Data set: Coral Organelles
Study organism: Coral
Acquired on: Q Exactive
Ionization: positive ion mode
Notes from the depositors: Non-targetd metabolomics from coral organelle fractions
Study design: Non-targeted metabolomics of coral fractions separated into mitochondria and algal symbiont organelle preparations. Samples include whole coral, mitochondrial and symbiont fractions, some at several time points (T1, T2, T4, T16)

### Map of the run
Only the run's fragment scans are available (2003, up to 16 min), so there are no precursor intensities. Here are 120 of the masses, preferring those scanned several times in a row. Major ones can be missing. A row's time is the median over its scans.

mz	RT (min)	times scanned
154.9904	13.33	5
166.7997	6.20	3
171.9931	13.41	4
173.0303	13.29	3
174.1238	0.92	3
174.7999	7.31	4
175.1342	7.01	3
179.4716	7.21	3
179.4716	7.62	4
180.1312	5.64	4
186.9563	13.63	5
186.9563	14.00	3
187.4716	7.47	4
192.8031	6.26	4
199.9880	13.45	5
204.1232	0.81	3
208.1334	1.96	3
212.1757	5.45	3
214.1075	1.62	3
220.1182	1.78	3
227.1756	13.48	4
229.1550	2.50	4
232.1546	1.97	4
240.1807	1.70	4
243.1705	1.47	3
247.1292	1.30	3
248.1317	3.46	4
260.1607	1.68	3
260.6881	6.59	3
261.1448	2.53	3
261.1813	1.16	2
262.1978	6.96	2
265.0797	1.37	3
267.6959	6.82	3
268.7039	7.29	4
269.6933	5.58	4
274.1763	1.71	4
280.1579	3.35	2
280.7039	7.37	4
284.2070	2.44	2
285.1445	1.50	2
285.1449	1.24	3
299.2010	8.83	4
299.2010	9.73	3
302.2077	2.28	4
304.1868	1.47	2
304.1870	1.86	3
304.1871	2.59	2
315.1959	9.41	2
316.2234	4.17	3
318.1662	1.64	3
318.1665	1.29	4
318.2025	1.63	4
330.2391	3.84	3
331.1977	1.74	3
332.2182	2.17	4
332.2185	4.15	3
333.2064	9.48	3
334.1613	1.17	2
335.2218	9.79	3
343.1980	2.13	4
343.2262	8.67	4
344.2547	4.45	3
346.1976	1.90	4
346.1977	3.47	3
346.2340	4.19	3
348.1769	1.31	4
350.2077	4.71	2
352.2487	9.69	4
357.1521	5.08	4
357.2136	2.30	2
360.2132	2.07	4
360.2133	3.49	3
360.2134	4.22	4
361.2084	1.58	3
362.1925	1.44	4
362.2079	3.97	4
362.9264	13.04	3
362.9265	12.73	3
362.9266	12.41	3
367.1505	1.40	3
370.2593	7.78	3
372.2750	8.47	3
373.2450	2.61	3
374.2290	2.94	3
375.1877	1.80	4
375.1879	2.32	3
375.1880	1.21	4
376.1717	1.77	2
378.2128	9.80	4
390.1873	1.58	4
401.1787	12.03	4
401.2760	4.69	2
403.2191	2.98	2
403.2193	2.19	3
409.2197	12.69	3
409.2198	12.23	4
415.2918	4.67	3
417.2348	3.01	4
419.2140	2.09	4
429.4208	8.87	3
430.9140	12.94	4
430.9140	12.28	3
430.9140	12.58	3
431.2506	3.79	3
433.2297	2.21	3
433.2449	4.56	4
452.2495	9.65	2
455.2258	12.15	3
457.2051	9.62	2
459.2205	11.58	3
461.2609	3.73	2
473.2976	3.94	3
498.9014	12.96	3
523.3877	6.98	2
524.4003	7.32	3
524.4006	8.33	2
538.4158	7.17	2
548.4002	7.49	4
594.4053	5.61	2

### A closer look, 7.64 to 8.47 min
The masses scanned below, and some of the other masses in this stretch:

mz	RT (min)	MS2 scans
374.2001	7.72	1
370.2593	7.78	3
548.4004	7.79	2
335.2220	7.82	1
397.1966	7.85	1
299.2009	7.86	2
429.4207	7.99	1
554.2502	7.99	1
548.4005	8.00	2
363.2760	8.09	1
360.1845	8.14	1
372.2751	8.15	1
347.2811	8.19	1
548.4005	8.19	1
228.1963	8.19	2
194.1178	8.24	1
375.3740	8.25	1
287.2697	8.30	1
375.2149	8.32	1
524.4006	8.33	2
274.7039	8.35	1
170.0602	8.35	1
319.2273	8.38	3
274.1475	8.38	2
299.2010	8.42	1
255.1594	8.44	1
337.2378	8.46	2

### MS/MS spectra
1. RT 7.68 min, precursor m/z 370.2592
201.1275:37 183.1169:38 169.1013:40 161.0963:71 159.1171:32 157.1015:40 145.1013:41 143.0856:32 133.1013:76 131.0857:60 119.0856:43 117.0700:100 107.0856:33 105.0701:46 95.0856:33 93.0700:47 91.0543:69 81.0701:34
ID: The ion is C20H36NO5+.
Peak assignments:
- m/z 201.1275 C14H17O+
- m/z 183.1169 C14H15+
- m/z 169.1013 C13H13+
- m/z 161.0963 C11H13O+
- m/z 159.1171 C12H15+
- m/z 157.1015 C12H13+
- m/z 145.1013 C11H13+
- m/z 143.0856 C11H11+
- m/z 133.1013 C10H13+
- m/z 131.0857 C10H11+
- m/z 119.0856 C9H11+
- m/z 117.0700 C9H9+
- m/z 107.0856 C8H11+
- m/z 105.0701 C8H9+
- m/z 95.0856 C7H11+
- m/z 93.0700 C7H9+
- m/z 91.0543 C7H7+
- m/z 81.0701 C6H9+

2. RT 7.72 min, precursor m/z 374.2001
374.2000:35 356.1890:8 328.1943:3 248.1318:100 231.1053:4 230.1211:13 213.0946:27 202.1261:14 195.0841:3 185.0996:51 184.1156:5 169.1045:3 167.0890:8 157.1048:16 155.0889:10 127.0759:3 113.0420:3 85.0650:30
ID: Likely formula C18H31NO5S ([M+H]+, ion C18H32NO5S+).
Peak assignments:
- m/z 374.2000 C18H32NO5S+ precursor
- m/z 356.1890 C18H30NO4S+ (H2O lost)
- m/z 248.1318 C11H22NO3S+
- m/z 231.1053 C11H19O3S+
- m/z 230.1211 C11H20NO2S+
- m/z 213.0946 C11H17O2S+
- m/z 202.1261 C10H20NOS+
- m/z 185.0996 C10H17OS+
- m/z 184.1156 C10H18NS+
- m/z 167.0890 C10H15S+
- m/z 157.1048 C9H17S+
- m/z 155.0889 C9H15S+
- m/z 85.0650 C5H9O+

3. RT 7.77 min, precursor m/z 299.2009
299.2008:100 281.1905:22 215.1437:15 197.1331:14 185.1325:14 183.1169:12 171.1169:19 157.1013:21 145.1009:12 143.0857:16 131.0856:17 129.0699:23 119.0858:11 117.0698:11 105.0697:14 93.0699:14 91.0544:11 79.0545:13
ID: The ion is C20H27O2+.
Peak assignments:
- m/z 299.2008 C20H27O2+ precursor
- m/z 281.1905 C20H25O+ (H2O lost)
- m/z 215.1437 C15H19O+ (C5H8O lost)
- m/z 197.1331 C15H17+
- m/z 185.1325 C14H17+
- m/z 183.1169 C14H15+
- m/z 171.1169 C13H15+
- m/z 157.1013 C12H13+
- m/z 145.1009 C11H13+
- m/z 143.0857 C11H11+
- m/z 131.0856 C10H11+
- m/z 129.0699 C10H9+
- m/z 119.0858 C9H11+
- m/z 117.0698 C9H9+
- m/z 105.0697 C8H9+
- m/z 93.0699 C7H9+
- m/z 91.0544 C7H7+
- m/z 79.0545 C6H7+

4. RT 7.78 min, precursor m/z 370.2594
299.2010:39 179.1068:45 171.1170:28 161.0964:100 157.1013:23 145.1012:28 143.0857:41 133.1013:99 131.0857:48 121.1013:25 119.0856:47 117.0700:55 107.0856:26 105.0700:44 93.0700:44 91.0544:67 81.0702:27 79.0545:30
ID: The ion is C20H36NO5+.
Peak assignments:
- m/z 299.2010 C20H27O2+
- m/z 179.1068 C11H15O2+
- m/z 171.1170 C13H15+
- m/z 161.0964 C11H13O+
- m/z 157.1013 C12H13+
- m/z 145.1012 C11H13+
- m/z 143.0857 C11H11+
- m/z 133.1013 C10H13+
- m/z 131.0857 C10H11+
- m/z 121.1013 C9H13+
- m/z 119.0856 C9H11+
- m/z 117.0700 C9H9+
- m/z 107.0856 C8H11+
- m/z 105.0700 C8H9+
- m/z 93.0700 C7H9+
- m/z 91.0544 C7H7+
- m/z 81.0702 C6H9+
- m/z 79.0545 C6H7+

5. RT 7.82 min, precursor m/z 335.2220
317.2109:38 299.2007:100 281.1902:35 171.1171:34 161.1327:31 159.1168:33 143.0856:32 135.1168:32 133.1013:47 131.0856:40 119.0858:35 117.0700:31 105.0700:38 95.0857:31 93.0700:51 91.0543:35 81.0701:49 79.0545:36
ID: The ion is C20H31O4+.
Peak assignments:
- m/z 317.2109 C20H29O3+ (H2O lost)
- m/z 299.2007 C20H27O2+ (2 H2O lost)
- m/z 281.1902 C20H25O+ (3 H2O lost)
- m/z 171.1171 C13H15+
- m/z 161.1327 C12H17+
- m/z 159.1168 C12H15+
- m/z 143.0856 C11H11+
- m/z 135.1168 C10H15+
- m/z 133.1013 C10H13+
- m/z 131.0856 C10H11+
- m/z 119.0858 C9H11+
- m/z 117.0700 C9H9+
- m/z 105.0700 C8H9+
- m/z 95.0857 C7H11+
- m/z 93.0700 C7H9+
- m/z 91.0543 C7H7+
- m/z 81.0701 C6H9+
- m/z 79.0545 C6H7+

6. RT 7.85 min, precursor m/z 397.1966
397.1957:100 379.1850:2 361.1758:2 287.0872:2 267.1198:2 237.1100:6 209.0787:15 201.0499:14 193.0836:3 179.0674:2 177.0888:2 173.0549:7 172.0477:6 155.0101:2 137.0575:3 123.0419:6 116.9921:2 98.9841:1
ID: Mass differences fit H2O to 379.1850, 2 H2O to 361.1758.

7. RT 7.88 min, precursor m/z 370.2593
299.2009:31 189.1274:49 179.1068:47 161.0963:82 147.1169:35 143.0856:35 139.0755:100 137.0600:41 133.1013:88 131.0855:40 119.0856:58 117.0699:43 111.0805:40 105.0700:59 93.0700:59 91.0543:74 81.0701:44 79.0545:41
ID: The ion is C20H36NO5+.
Peak assignments:
- m/z 299.2009 C20H27O2+
- m/z 189.1274 C13H17O+
- m/z 179.1068 C11H15O2+
- m/z 161.0963 C11H13O+
- m/z 147.1169 C11H15+
- m/z 143.0856 C11H11+
- m/z 139.0755 C8H11O2+
- m/z 137.0600 C8H9O2+
- m/z 133.1013 C10H13+
- m/z 131.0855 C10H11+
- m/z 119.0856 C9H11+
- m/z 117.0699 C9H9+
- m/z 111.0805 C7H11O+
- m/z 105.0700 C8H9+
- m/z 93.0700 C7H9+
- m/z 91.0543 C7H7+
- m/z 81.0701 C6H9+
- m/z 79.0545 C6H7+

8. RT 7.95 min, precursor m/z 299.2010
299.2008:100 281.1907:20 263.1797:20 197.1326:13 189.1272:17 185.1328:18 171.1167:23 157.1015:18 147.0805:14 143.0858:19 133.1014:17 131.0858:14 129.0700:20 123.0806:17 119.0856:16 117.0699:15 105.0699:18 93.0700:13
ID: The ion is C20H27O2+.
Peak assignments:
- m/z 299.2008 C20H27O2+ precursor
- m/z 281.1907 C20H25O+ (H2O lost)
- m/z 263.1797 C20H23+ (2 H2O lost)
- m/z 197.1326 C15H17+
- m/z 189.1272 C13H17O+
- m/z 185.1328 C14H17+
- m/z 171.1167 C13H15+
- m/z 157.1015 C12H13+
- m/z 147.0805 C10H11O+
- m/z 143.0858 C11H11+
- m/z 133.1014 C10H13+
- m/z 131.0858 C10H11+
- m/z 129.0700 C10H9+
- m/z 123.0806 C8H11O+
- m/z 119.0856 C9H11+
- m/z 117.0699 C9H9+
- m/z 105.0699 C8H9+
- m/z 93.0700 C7H9+

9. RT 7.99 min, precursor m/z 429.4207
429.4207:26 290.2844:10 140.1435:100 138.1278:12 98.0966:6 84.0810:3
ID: The ion is C29H53N2+.
Peak assignments:
- m/z 429.4207 C29H53N2+ precursor
- m/z 290.2844 C20H36N+
- m/z 140.1435 C9H18N+
- m/z 138.1278 C9H16N+
- m/z 98.0966 C6H12N+

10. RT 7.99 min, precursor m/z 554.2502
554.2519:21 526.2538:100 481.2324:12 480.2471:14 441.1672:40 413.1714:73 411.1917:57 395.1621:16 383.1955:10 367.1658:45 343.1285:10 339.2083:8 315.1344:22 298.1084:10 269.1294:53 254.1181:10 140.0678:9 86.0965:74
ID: Likely formula C29H35N3O8 ([M+H]+, ion C29H36N3O8+). Likely class: Carboxylic acids and derivatives.
Peak assignments:
- m/z 554.2519 C29H36N3O8+ precursor
- m/z 526.2538 C28H36N3O7+ (CO lost)
- m/z 481.2324 C27H33N2O6+ (C2H3NO2 lost)
- m/z 441.1672 C23H25N2O7+
- m/z 413.1714 C22H25N2O6+
- m/z 411.1917 C23H27N2O5+
- m/z 367.1658 C21H23N2O4+
- m/z 343.1285 C18H19N2O5+
- m/z 315.1344 C17H19N2O4+
- m/z 298.1084 C17H16NO4+
- m/z 269.1294 C16H17N2O2+
- m/z 254.1181 C16H16NO2+
- m/z 86.0965 C5H12N+

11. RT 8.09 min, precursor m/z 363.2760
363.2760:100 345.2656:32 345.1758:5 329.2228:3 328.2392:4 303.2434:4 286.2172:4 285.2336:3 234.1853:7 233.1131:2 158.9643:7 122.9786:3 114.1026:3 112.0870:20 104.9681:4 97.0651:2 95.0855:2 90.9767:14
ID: Mass differences fit H2O to 345.2656, H2O + NH3 to 328.2392. Low-mass fragments fit 114.1026 C5H12N3+, 112.0870 C5H10N3+, 97.0651 C6H9O+, 95.0855 C7H11+.

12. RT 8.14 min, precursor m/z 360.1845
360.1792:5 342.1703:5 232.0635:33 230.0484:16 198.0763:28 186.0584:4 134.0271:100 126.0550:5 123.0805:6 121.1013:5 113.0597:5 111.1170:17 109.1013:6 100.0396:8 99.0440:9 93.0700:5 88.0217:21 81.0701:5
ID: Likely formula C17H29NO5S ([M+H]+, ion C17H30NO5S+).
Peak assignments:
- m/z 232.0635 C9H14NO4S+
- m/z 230.0484 C9H12NO4S+
- m/z 198.0763 C9H12NO4+
- m/z 186.0584 C8H12NO2S+
- m/z 134.0271 C4H8NO2S+
- m/z 126.0550 C6H8NO2+
- m/z 123.0805 C8H11O+
- m/z 121.1013 C9H13+
- m/z 113.0597 C6H9O2+
- m/z 111.1170 C8H15+
- m/z 109.1013 C8H13+
- m/z 100.0396 C4H6NO2+
- m/z 99.0440 C5H7O2+
- m/z 93.0700 C7H9+
- m/z 88.0217 C3H6NS+
- m/z 81.0701 C6H9+

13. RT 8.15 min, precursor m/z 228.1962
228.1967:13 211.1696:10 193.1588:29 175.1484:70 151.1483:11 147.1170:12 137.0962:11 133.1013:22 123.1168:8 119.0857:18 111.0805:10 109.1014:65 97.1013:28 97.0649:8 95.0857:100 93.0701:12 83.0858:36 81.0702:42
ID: The ion is C13H26NO2+. Likely class: Fatty Acyls.
Peak assignments:
- m/z 228.1967 C13H26NO2+ precursor
- m/z 211.1696 C13H23O2+ (NH3 lost)
- m/z 193.1588 C13H21O+ (H2O + NH3 lost)
- m/z 175.1484 C13H19+ (2 H2O + NH3 lost)
- m/z 151.1483 C11H19+ (C2H7NO2 lost)
- m/z 147.1170 C11H15+
- m/z 133.1013 C10H13+
- m/z 123.1168 C9H15+
- m/z 119.0857 C9H11+
- m/z 111.0805 C7H11O+
- m/z 109.1014 C8H13+
- m/z 97.1013 C7H13+
- m/z 97.0649 C6H9O+
- m/z 95.0857 C7H11+
- m/z 93.0701 C7H9+
- m/z 83.0858 C6H11+
- m/z 81.0702 C6H9+

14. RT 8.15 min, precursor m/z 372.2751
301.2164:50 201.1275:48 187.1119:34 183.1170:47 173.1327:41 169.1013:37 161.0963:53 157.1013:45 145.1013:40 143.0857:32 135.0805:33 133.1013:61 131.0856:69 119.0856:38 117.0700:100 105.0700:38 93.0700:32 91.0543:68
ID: Likely formula C20H34O5 ([M+NH4]+, ion C20H38NO5+). Likely class: Fatty Acyls.
Peak assignments:
- m/z 301.2164 C20H29O2+
- m/z 201.1275 C14H17O+
- m/z 187.1119 C13H15O+
- m/z 183.1170 C14H15+
- m/z 173.1327 C13H17+
- m/z 169.1013 C13H13+
- m/z 161.0963 C11H13O+
- m/z 157.1013 C12H13+
- m/z 145.1013 C11H13+
- m/z 143.0857 C11H11+
- m/z 135.0805 C9H11O+
- m/z 133.1013 C10H13+
- m/z 131.0856 C10H11+
- m/z 119.0856 C9H11+
- m/z 117.0700 C9H9+
- m/z 105.0700 C8H9+
- m/z 93.0700 C7H9+
- m/z 91.0543 C7H7+
Possible structures for C20H34O5 [M+NH4]+ (probability):
- 13,14-dihydro-15-keto-PGF2alpha (LMFA03010027), CCCCCC(=O)CCC1C(O)CC(O)C1CC=CCCCC(=O)O 35%
- something else 65%

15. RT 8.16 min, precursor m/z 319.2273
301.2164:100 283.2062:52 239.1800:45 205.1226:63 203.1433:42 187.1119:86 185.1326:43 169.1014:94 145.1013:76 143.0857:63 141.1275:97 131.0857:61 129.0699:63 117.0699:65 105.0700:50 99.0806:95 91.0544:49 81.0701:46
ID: The ion is C20H31O3+.
Peak assignments:
- m/z 301.2164 C20H29O2+ (H2O lost)
- m/z 283.2062 C20H27O+ (2 H2O lost)
- m/z 239.1800 C18H23+
- m/z 205.1226 C13H17O2+
- m/z 203.1433 C14H19O+
- m/z 187.1119 C13H15O+
- m/z 185.1326 C14H17+
- m/z 169.1014 C13H13+
- m/z 145.1013 C11H13+
- m/z 143.0857 C11H11+
- m/z 141.1275 C9H17O+
- m/z 131.0857 C10H11+
- m/z 129.0699 C10H9+
- m/z 117.0699 C9H9+
- m/z 105.0700 C8H9+
- m/z 99.0806 C6H11O+
- m/z 91.0544 C7H7+
- m/z 81.0701 C6H9+

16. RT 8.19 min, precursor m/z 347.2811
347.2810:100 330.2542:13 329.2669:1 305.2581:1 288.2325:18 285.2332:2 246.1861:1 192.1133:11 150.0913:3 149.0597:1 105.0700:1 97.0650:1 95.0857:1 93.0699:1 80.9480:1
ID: The ion is C20H35N4O+.
Peak assignments:
- m/z 347.2810 C20H35N4O+ precursor
- m/z 330.2542 C20H32N3O+ (NH3 lost)
- m/z 288.2325 C19H30NO+ (CH5N3 lost)
- m/z 285.2332 C19H29N2+ (CH6N2O lost)
- m/z 246.1861 C16H24NO+
- m/z 192.1133 C10H14N3O+
- m/z 150.0913 C9H12NO+
- m/z 105.0700 C8H9+

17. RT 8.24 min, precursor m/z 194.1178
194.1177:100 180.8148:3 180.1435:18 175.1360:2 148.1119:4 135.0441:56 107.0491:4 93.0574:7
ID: Likely formula C11H15NO2 ([M+H]+, ion C11H16NO2+).
Peak assignments:
- m/z 194.1177 C11H16NO2+ precursor
- m/z 148.1119 C10H14N+ (CH2O2 lost)
- m/z 135.0441 C8H7O2+ (C3H9N lost)
- m/z 107.0491 C7H7O+ (C4H9NO lost)
- m/z 93.0574 C6H7N+•

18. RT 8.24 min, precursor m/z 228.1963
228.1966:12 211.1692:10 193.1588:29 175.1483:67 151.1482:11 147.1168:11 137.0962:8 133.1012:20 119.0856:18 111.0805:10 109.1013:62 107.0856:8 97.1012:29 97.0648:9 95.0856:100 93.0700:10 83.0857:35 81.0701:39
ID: The ion is C13H26NO2+. Likely class: Fatty Acyls.
Peak assignments:
- m/z 228.1966 C13H26NO2+ precursor
- m/z 211.1692 C13H23O2+ (NH3 lost)
- m/z 193.1588 C13H21O+ (H2O + NH3 lost)
- m/z 175.1483 C13H19+ (2 H2O + NH3 lost)
- m/z 151.1482 C11H19+ (C2H7NO2 lost)
- m/z 147.1168 C11H15+
- m/z 133.1012 C10H13+
- m/z 119.0856 C9H11+
- m/z 111.0805 C7H11O+
- m/z 109.1013 C8H13+
- m/z 107.0856 C8H11+
- m/z 97.1012 C7H13+
- m/z 97.0648 C6H9O+
- m/z 95.0856 C7H11+
- m/z 93.0700 C7H9+
- m/z 83.0857 C6H11+
- m/z 81.0701 C6H9+

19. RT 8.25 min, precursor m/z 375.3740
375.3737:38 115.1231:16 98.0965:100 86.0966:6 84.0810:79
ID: The ion is best explained as C25H47N2+.
Peak assignments:
- m/z 375.3737 C25H47N2+ precursor
- m/z 115.1231 C6H15N2+
- m/z 98.0965 C6H12N+
- m/z 86.0966 C5H12N+
- m/z 84.0810 C5H10N+

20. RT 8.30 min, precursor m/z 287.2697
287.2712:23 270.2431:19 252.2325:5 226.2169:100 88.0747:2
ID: Likely formula C16H34N2O2 ([M+H]+, ion C16H35N2O2+).
Peak assignments:
- m/z 287.2712 C16H35N2O2+ precursor
- m/z 270.2431 C16H32NO2+ (NH3 lost)
- m/z 252.2325 C16H30NO+ (H2O + NH3 lost)
- m/z 226.2169 C14H28NO+ (C2H7NO lost)
Possible structures for C16H34N2O2 [M+H]+ (probability):
- N-[2-(2-hydroxyethylamino)ethyl]dodecanamide, CCCCCCCCCCCC(=O)NCCNCCO 47%
- N-(2-aminoethyl)-N-(2-hydroxyethyl)dodecanamide, CCCCCCCCCCCC(=O)N(CCN)CCO 5%
- something else 48%

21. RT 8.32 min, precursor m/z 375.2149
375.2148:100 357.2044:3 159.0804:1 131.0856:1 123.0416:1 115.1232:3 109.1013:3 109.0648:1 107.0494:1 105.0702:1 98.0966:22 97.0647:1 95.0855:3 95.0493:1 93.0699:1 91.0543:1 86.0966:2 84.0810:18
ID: Mass differences fit H2O to 357.2044. Candidate ion formulas, none certain: C18H27N6O3+ 0.57. Top candidate: [M+H]+ of C18H26N6O3. Under C18H27N6O3+: fragments: 357.2044 C18H25N6O2+, 159.0804 C11H11O+, 115.1232 C6H15N2+, 109.1013 C8H13+, 109.0648 C7H9O+, 107.0494 C7H7O+, 105.0702 C8H9+, 98.0966 C6H12N+, 97.0647 C6H9O+, 95.0855 C7H11+, 95.0493 C6H7O+, 93.0699 C7H9+, 91.0543 C7H7+, 86.0966 C5H12N+, 84.0810 C5H10N+.

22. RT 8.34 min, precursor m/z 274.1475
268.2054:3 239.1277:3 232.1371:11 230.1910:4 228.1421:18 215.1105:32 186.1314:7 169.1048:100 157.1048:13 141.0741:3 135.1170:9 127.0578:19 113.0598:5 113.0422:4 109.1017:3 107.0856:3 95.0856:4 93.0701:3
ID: Likely formula C13H23NO3S ([M+H]+, ion C13H24NO3S+). Likely class: Carboxylic acids and derivatives.
Peak assignments:
- m/z 232.1371 C11H22NO2S+ (C2H2O lost)
- m/z 228.1421 C12H22NOS+ (CH2O2 lost)
- m/z 215.1105 C11H19O2S+ (C2H5NO lost)
- m/z 186.1314 C10H20NS+ (C3H4O3 lost)
- m/z 169.1048 C10H17S+
- m/z 157.1048 C9H17S+
- m/z 135.1170 C10H15+
- m/z 127.0578 C7H11S+
- m/z 113.0598 C6H9O2+

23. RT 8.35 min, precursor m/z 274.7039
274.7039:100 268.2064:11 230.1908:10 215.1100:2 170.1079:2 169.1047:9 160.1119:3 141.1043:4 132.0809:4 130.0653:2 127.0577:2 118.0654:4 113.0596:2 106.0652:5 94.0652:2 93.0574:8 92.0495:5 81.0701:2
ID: Unknown.

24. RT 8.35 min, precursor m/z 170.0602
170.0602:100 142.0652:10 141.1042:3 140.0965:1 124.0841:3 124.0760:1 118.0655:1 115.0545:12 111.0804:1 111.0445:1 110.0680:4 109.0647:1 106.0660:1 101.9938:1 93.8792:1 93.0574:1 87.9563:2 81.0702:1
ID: The ion is C11H8NO+.
Peak assignments:
- m/z 170.0602 C11H8NO+ precursor
- m/z 142.0652 C10H8N+ (CO lost)
- m/z 115.0545 C9H7+ (C2HNO lost)

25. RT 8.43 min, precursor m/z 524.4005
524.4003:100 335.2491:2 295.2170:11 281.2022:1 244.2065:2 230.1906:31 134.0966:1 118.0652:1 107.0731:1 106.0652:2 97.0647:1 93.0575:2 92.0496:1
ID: Tentative composition C36H50N3+. Likely class: Pyridines and derivatives.
Peak assignments:
- m/z 524.4003 C36H50N3+ precursor
- m/z 335.2491 C23H31N2+
- m/z 295.2170 C20H27N2+
- m/z 244.2065 C17H26N+
- m/z 230.1906 C16H24N+
- m/z 106.0652 C7H8N+
Possible structures for C36H50N3 [M]+ (probability):
- C(=CCc1cccnc1)CCCCCCCC[n+]1cccc(CCCCCCC=CCCc2cccnc2)c1 12%
- something else 88%

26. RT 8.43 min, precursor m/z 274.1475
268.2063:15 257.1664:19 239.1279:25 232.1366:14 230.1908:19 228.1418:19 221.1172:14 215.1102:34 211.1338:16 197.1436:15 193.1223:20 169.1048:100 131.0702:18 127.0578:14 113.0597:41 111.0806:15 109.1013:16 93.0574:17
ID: Likely formula C13H23NO3S ([M+H]+, ion C13H24NO3S+).
Peak assignments:
- m/z 232.1366 C11H22NO2S+ (C2H2O lost)
- m/z 228.1418 C12H22NOS+ (CH2O2 lost)
- m/z 215.1102 C11H19O2S+ (C2H5NO lost)
- m/z 211.1338 C12H19O3+ (CH5NS lost)
- m/z 193.1223 C12H17O2+
- m/z 169.1048 C10H17S+
- m/z 131.0702 C6H11O3+
- m/z 127.0578 C7H11S+
- m/z 113.0597 C6H9O2+
- m/z 111.0806 C7H11O+
- m/z 109.1013 C8H13+
- m/z 93.0574 C6H7N+•

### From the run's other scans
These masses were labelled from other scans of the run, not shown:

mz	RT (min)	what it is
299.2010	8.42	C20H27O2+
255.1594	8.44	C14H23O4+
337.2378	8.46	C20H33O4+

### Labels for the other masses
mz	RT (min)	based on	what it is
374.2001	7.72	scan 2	probably C18H31NO5S [M+H]+
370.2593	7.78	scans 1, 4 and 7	C20H36NO5+
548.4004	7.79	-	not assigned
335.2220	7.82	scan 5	C20H31O4+
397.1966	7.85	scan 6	not assigned
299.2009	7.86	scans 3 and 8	C20H27O2+
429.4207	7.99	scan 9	C29H53N2+
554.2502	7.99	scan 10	probably C29H35N3O8 [M+H]+
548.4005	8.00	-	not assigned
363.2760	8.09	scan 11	not assigned
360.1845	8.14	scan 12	probably C17H29NO5S [M+H]+
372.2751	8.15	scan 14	probably C20H34O5 [M+NH4]+
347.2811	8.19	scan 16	C20H35N4O+
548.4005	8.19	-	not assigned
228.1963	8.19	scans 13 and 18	C13H26NO2+
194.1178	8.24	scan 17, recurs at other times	probably C11H15NO2 [M+H]+ (perhaps background, or a peak's tail)
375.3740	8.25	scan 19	C25H47N2+
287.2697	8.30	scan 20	probably C16H34N2O2 [M+H]+
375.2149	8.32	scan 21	not assigned
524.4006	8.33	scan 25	tentatively C36H50N3+
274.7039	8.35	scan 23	not assigned
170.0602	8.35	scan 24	C11H8NO+
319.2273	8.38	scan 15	C20H31O3+
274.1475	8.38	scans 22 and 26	probably C13H23NO3S [M+H]+